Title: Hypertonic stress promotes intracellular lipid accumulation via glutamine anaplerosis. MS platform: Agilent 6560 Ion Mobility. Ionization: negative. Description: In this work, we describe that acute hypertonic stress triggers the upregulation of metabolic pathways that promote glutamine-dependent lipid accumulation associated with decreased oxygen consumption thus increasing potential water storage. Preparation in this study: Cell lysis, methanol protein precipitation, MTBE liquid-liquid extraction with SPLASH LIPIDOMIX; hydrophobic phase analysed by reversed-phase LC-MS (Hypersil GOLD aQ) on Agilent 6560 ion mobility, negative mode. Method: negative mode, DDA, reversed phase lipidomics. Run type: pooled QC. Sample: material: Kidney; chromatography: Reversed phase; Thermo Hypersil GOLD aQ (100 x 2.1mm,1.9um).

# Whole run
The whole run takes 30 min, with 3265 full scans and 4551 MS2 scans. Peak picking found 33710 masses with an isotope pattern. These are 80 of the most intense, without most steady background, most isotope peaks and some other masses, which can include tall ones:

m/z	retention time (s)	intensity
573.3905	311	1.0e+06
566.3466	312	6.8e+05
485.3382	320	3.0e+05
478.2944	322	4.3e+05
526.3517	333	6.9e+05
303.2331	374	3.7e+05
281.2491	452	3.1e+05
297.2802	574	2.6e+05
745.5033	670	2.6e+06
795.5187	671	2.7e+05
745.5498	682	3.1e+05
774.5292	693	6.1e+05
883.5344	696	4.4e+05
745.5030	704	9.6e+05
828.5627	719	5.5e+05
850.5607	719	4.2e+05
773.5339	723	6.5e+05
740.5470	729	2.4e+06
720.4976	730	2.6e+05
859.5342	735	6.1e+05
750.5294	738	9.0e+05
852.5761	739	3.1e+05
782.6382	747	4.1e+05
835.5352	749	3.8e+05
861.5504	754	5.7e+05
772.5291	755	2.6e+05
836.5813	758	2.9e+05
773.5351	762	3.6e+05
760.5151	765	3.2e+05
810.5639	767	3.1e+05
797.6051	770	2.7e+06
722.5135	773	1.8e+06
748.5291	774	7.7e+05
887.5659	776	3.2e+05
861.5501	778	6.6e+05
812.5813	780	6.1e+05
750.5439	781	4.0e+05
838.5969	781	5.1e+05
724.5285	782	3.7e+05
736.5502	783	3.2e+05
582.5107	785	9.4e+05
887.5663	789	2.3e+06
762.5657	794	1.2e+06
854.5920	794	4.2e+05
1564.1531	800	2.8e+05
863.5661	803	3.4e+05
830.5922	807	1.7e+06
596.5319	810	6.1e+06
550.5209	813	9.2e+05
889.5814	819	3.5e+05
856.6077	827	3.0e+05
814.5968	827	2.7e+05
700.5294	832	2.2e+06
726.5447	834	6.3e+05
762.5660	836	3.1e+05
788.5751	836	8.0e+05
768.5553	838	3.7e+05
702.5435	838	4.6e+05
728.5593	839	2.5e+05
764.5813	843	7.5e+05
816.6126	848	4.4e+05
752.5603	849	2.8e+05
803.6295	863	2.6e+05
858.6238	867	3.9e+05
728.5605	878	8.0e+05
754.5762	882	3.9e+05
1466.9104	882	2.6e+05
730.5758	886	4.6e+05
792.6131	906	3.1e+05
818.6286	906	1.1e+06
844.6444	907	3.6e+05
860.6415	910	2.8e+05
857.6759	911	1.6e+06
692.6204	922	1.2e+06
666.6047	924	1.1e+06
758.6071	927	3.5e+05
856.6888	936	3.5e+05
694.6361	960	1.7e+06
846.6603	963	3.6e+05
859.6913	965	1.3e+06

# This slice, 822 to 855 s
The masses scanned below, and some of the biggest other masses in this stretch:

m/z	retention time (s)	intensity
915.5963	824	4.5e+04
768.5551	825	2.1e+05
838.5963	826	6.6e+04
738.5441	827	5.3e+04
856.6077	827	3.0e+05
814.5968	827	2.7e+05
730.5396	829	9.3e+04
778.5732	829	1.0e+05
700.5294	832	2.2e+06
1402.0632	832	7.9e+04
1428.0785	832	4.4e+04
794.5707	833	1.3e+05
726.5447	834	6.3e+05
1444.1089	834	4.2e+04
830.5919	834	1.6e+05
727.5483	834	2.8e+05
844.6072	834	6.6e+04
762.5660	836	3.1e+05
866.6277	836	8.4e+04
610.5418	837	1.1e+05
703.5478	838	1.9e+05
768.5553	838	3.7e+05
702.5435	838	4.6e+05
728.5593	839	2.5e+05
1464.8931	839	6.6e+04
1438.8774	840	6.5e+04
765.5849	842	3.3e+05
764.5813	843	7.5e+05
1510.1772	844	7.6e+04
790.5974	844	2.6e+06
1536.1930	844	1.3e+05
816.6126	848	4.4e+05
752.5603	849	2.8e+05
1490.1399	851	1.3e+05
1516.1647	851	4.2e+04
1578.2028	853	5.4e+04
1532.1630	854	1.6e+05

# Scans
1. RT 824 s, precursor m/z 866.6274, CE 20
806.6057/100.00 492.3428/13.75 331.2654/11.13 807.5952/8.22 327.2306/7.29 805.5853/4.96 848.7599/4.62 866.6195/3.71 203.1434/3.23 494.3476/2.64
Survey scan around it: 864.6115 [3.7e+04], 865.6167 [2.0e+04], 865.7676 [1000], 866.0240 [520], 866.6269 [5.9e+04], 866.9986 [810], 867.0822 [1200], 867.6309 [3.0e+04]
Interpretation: Tentatively the lipid PE O-42:5 (C47H86NO7P, [M+CH3COO]-). (p = 0.51).
Peak formulas, by exact mass:
866.6195: precursor
806.6057: C47H85NO7P- loss of C2H4O2
492.3428: C25H51NO6P-
327.2306: C15H36O5P-

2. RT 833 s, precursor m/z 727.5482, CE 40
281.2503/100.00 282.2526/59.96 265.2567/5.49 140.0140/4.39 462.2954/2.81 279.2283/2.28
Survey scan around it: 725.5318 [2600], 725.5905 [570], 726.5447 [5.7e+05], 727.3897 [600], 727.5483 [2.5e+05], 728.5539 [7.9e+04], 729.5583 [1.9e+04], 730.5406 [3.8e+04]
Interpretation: Composition C41H77NO7P-; not identified further. The selected precursor is its M+1 isotope peak.

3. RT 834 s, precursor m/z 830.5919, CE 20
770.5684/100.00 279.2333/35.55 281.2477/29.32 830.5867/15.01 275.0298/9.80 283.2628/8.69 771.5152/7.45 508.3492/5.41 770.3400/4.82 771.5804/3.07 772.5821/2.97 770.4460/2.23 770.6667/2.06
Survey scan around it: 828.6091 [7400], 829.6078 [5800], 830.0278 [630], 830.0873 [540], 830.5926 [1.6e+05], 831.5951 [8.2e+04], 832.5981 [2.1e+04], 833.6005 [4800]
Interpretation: phosphatidylcholine; PC 18:1_18:1; C44H84NO8P; [M+HCOO]-.
Peak formulas, by exact mass:
830.5867: precursor
771.5152: C42H76O10P- loss of C3H9N
770.5684: C43H81NO8P- loss of C2H4O2
283.2628: C18H35O2-
281.2477: C18H33O2-

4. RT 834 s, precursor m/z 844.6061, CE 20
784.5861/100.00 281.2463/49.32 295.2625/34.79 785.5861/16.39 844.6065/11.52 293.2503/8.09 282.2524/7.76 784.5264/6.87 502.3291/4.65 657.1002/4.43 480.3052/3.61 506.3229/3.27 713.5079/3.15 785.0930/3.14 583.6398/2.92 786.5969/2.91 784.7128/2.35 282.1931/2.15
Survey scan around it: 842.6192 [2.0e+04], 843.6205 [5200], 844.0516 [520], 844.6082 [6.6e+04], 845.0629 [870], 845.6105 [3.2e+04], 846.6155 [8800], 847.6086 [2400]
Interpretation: Lipid: PC 18:1_19:1 (C45H86NO8P, [M+HCOO]-).
Peak formulas, by exact mass:
844.6065: precursor
784.5861: C44H83NO8P- loss of C2H4O2
502.3291: C26H49NO6P-
295.2625: C19H35O2-

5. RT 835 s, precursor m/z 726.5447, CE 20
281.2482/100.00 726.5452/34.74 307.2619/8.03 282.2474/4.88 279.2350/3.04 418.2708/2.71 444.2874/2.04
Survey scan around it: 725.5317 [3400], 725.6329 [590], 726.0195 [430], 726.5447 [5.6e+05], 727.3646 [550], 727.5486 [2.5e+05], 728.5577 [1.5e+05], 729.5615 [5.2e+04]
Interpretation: Lipid PE O-36:3 (C41H78NO7P, [M-H]-); chains and positions are not fixed. (p = 0.96).
Peak formulas, by exact mass:
726.5452: precursor
281.2482: C18H33O2-

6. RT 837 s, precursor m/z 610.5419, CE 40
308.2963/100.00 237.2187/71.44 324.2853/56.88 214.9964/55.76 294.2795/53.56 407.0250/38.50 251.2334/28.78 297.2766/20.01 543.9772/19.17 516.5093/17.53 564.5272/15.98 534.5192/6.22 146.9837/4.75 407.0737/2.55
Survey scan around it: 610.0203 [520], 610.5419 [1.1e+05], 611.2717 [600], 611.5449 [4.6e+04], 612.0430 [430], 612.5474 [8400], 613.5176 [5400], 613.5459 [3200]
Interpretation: Composition C37H72NO5-; not identified further. Some main peaks are unassigned, so the spectrum may be mixed.

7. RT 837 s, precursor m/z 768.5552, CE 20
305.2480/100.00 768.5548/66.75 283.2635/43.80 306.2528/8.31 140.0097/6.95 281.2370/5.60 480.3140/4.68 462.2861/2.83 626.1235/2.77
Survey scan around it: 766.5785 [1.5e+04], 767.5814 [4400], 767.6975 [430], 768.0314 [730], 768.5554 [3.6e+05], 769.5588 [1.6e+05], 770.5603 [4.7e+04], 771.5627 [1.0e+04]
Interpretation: C43H79NO8P-; most likely C43H80NO8P as [M-H]-. No structure assigned. (p = 0.98). Class: Glycerophospholipids.
Peak formulas, by exact mass:
768.5548: precursor
305.2480: C20H33O2-
283.2635: C18H35O2-

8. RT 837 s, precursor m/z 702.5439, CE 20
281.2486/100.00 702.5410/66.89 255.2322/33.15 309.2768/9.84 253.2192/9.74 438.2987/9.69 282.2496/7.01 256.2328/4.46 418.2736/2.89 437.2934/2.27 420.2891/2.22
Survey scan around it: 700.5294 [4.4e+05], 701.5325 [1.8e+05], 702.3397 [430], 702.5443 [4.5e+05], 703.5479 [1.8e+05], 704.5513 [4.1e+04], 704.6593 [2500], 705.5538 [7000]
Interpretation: C39H77NO7P-; most likely C39H78NO7P as [M-H]-. No structure assigned. (p = 1.00). Class: Glycerophospholipids.
Peak formulas, by exact mass:
702.5410: precursor
438.2987: C21H45NO6P-
281.2486: C18H33O2-
255.2322: C16H31O2-

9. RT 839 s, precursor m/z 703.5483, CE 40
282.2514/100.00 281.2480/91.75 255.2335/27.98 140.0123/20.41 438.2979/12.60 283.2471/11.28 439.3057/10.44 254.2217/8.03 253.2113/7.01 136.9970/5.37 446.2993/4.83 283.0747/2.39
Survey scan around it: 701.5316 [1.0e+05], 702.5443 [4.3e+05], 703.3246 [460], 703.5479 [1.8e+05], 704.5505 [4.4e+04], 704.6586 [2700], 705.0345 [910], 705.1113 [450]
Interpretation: Composition C39H77NO7P-; not identified further. The selected precursor is its M+1 isotope peak.

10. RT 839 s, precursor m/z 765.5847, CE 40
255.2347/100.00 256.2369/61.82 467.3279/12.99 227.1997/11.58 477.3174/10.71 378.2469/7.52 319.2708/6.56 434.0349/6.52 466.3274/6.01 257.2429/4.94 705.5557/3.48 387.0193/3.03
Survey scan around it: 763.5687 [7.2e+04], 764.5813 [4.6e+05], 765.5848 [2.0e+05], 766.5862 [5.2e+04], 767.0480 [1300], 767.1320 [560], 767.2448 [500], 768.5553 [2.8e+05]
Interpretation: Composition C41H83NO9P-; not identified further. The selected precursor is its M+1 isotope peak.

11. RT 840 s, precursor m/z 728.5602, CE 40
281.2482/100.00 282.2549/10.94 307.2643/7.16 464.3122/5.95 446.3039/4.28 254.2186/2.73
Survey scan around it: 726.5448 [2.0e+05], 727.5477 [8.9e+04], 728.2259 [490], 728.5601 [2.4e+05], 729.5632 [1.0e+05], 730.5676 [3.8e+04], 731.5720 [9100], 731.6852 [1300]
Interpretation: C41H79NO7P-; most likely C41H80NO7P as [M-H]-. No structure assigned. (p = 0.99). Class: Glycerophospholipids.
Peak formulas, by exact mass:
464.3122: C23H47NO6P-
446.3039: C23H45NO5P-
307.2643: C20H35O2-
281.2482: C18H33O2-

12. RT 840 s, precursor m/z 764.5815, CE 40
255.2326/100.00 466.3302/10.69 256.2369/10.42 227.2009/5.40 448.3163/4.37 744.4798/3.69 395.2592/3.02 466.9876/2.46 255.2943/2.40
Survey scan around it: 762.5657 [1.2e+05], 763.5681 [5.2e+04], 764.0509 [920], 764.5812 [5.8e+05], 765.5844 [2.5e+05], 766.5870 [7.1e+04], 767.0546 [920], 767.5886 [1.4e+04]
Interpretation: C41H83NO9P-; most likely C40H82NO7P as [M+HCOO]-. No structure assigned. (p = 0.86). Class: Glycerophospholipids.
Peak formulas, by exact mass:
466.3302: C23H49NO6P-
255.2326: C16H31O2-
227.2009: C14H27O2-

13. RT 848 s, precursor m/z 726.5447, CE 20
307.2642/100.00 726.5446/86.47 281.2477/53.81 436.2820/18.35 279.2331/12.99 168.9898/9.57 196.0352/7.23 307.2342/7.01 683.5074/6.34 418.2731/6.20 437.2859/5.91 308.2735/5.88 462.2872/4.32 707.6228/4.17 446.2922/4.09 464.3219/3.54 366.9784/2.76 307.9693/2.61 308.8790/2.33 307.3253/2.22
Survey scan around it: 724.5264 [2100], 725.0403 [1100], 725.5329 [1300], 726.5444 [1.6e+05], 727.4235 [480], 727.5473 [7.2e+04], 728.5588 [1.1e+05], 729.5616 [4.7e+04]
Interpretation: C41H77NO7P-; most likely C41H78NO7P as [M-H]-. No structure assigned. (p = 0.93). Class: Glycerophospholipids.
Peak formulas, by exact mass:
726.5446: precursor
436.2820: C21H43NO6P-
307.2642: C20H35O2-
281.2477: C18H33O2-
279.2331: C18H31O2-
168.9898: C3H6O6P-

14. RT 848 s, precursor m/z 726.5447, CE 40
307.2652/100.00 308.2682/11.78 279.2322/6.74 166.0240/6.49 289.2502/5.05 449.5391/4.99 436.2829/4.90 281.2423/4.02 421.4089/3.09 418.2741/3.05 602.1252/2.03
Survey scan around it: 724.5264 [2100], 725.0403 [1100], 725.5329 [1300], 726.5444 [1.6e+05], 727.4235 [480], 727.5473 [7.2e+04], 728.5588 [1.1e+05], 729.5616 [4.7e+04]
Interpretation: Composition C41H77NO7P-; not identified further. This scan alone may not settle the call.

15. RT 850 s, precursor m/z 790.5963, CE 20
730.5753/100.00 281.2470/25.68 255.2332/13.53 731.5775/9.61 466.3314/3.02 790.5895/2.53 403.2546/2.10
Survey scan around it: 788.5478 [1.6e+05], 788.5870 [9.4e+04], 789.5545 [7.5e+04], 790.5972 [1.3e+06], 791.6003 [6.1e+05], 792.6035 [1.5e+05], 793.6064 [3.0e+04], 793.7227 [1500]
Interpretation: C43H85NO9P-; most likely C42H84NO7P as [M+HCOO]-. No structure assigned. (p = 0.97). Class: Glycerophospholipids.
Peak formulas, by exact mass:
790.5895: precursor
730.5753: C41H81NO7P- loss of C2H4O2
281.2470: C18H33O2-

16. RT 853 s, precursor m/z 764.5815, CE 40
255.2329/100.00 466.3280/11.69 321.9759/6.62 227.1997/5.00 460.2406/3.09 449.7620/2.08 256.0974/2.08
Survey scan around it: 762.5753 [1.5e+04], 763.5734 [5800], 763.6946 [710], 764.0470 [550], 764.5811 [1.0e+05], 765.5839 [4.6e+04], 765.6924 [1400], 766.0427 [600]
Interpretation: C41H83NO9P-; most likely C40H82NO7P as [M+HCOO]-. No structure assigned. (p = 0.93). Class: Glycerophospholipids.
Peak formulas, by exact mass:
466.3280: C23H49NO6P-
255.2329: C16H31O2-

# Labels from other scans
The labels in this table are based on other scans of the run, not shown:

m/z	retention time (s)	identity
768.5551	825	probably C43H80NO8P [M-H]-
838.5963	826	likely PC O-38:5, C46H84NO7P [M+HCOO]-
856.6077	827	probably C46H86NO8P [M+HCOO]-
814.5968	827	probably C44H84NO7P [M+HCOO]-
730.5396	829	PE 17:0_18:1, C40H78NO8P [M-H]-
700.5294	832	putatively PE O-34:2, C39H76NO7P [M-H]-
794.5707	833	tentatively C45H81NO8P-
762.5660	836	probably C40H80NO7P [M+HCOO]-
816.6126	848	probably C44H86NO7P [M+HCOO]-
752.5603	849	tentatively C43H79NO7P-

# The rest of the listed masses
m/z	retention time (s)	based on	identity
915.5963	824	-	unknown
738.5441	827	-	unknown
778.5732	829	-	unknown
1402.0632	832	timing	probably [2M-H]- of the molecule that gives 700.5294 (putatively PE O-34:2)
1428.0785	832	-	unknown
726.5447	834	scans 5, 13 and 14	PE O-36:3, C41H78NO7P [M-H]-
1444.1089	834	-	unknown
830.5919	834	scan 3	PC 18:1_18:1, C44H84NO8P [M+HCOO]-
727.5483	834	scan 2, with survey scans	probably an isotope peak of 726.5447
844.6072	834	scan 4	PC 18:1_19:1, C45H86NO8P [M+HCOO]-
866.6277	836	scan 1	tentatively PE O-42:5, C47H86NO7P [M+CH3COO]-
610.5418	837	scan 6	probably C37H72NO5- (the spectrum may be mixed)
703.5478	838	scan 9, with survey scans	probably an isotope peak of 702.5435
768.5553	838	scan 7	probably C43H80NO8P [M-H]-
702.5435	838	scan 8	probably C39H78NO7P [M-H]-
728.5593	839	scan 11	probably C41H80NO7P [M-H]-
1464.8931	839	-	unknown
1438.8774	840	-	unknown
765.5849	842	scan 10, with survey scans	probably an isotope peak of 764.5813
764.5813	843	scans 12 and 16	probably C40H82NO7P [M+HCOO]-
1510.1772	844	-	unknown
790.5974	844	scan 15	probably C42H84NO7P [M+HCOO]-
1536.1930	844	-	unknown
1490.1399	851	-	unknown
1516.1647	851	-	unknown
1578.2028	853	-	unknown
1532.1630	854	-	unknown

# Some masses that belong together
- At 832 s, 2 masses probably come from one molecule, putatively PE O-34:2 (C39H76NO7P): 700.5294 [M-H]- and 1402.0632 [2M-H]-.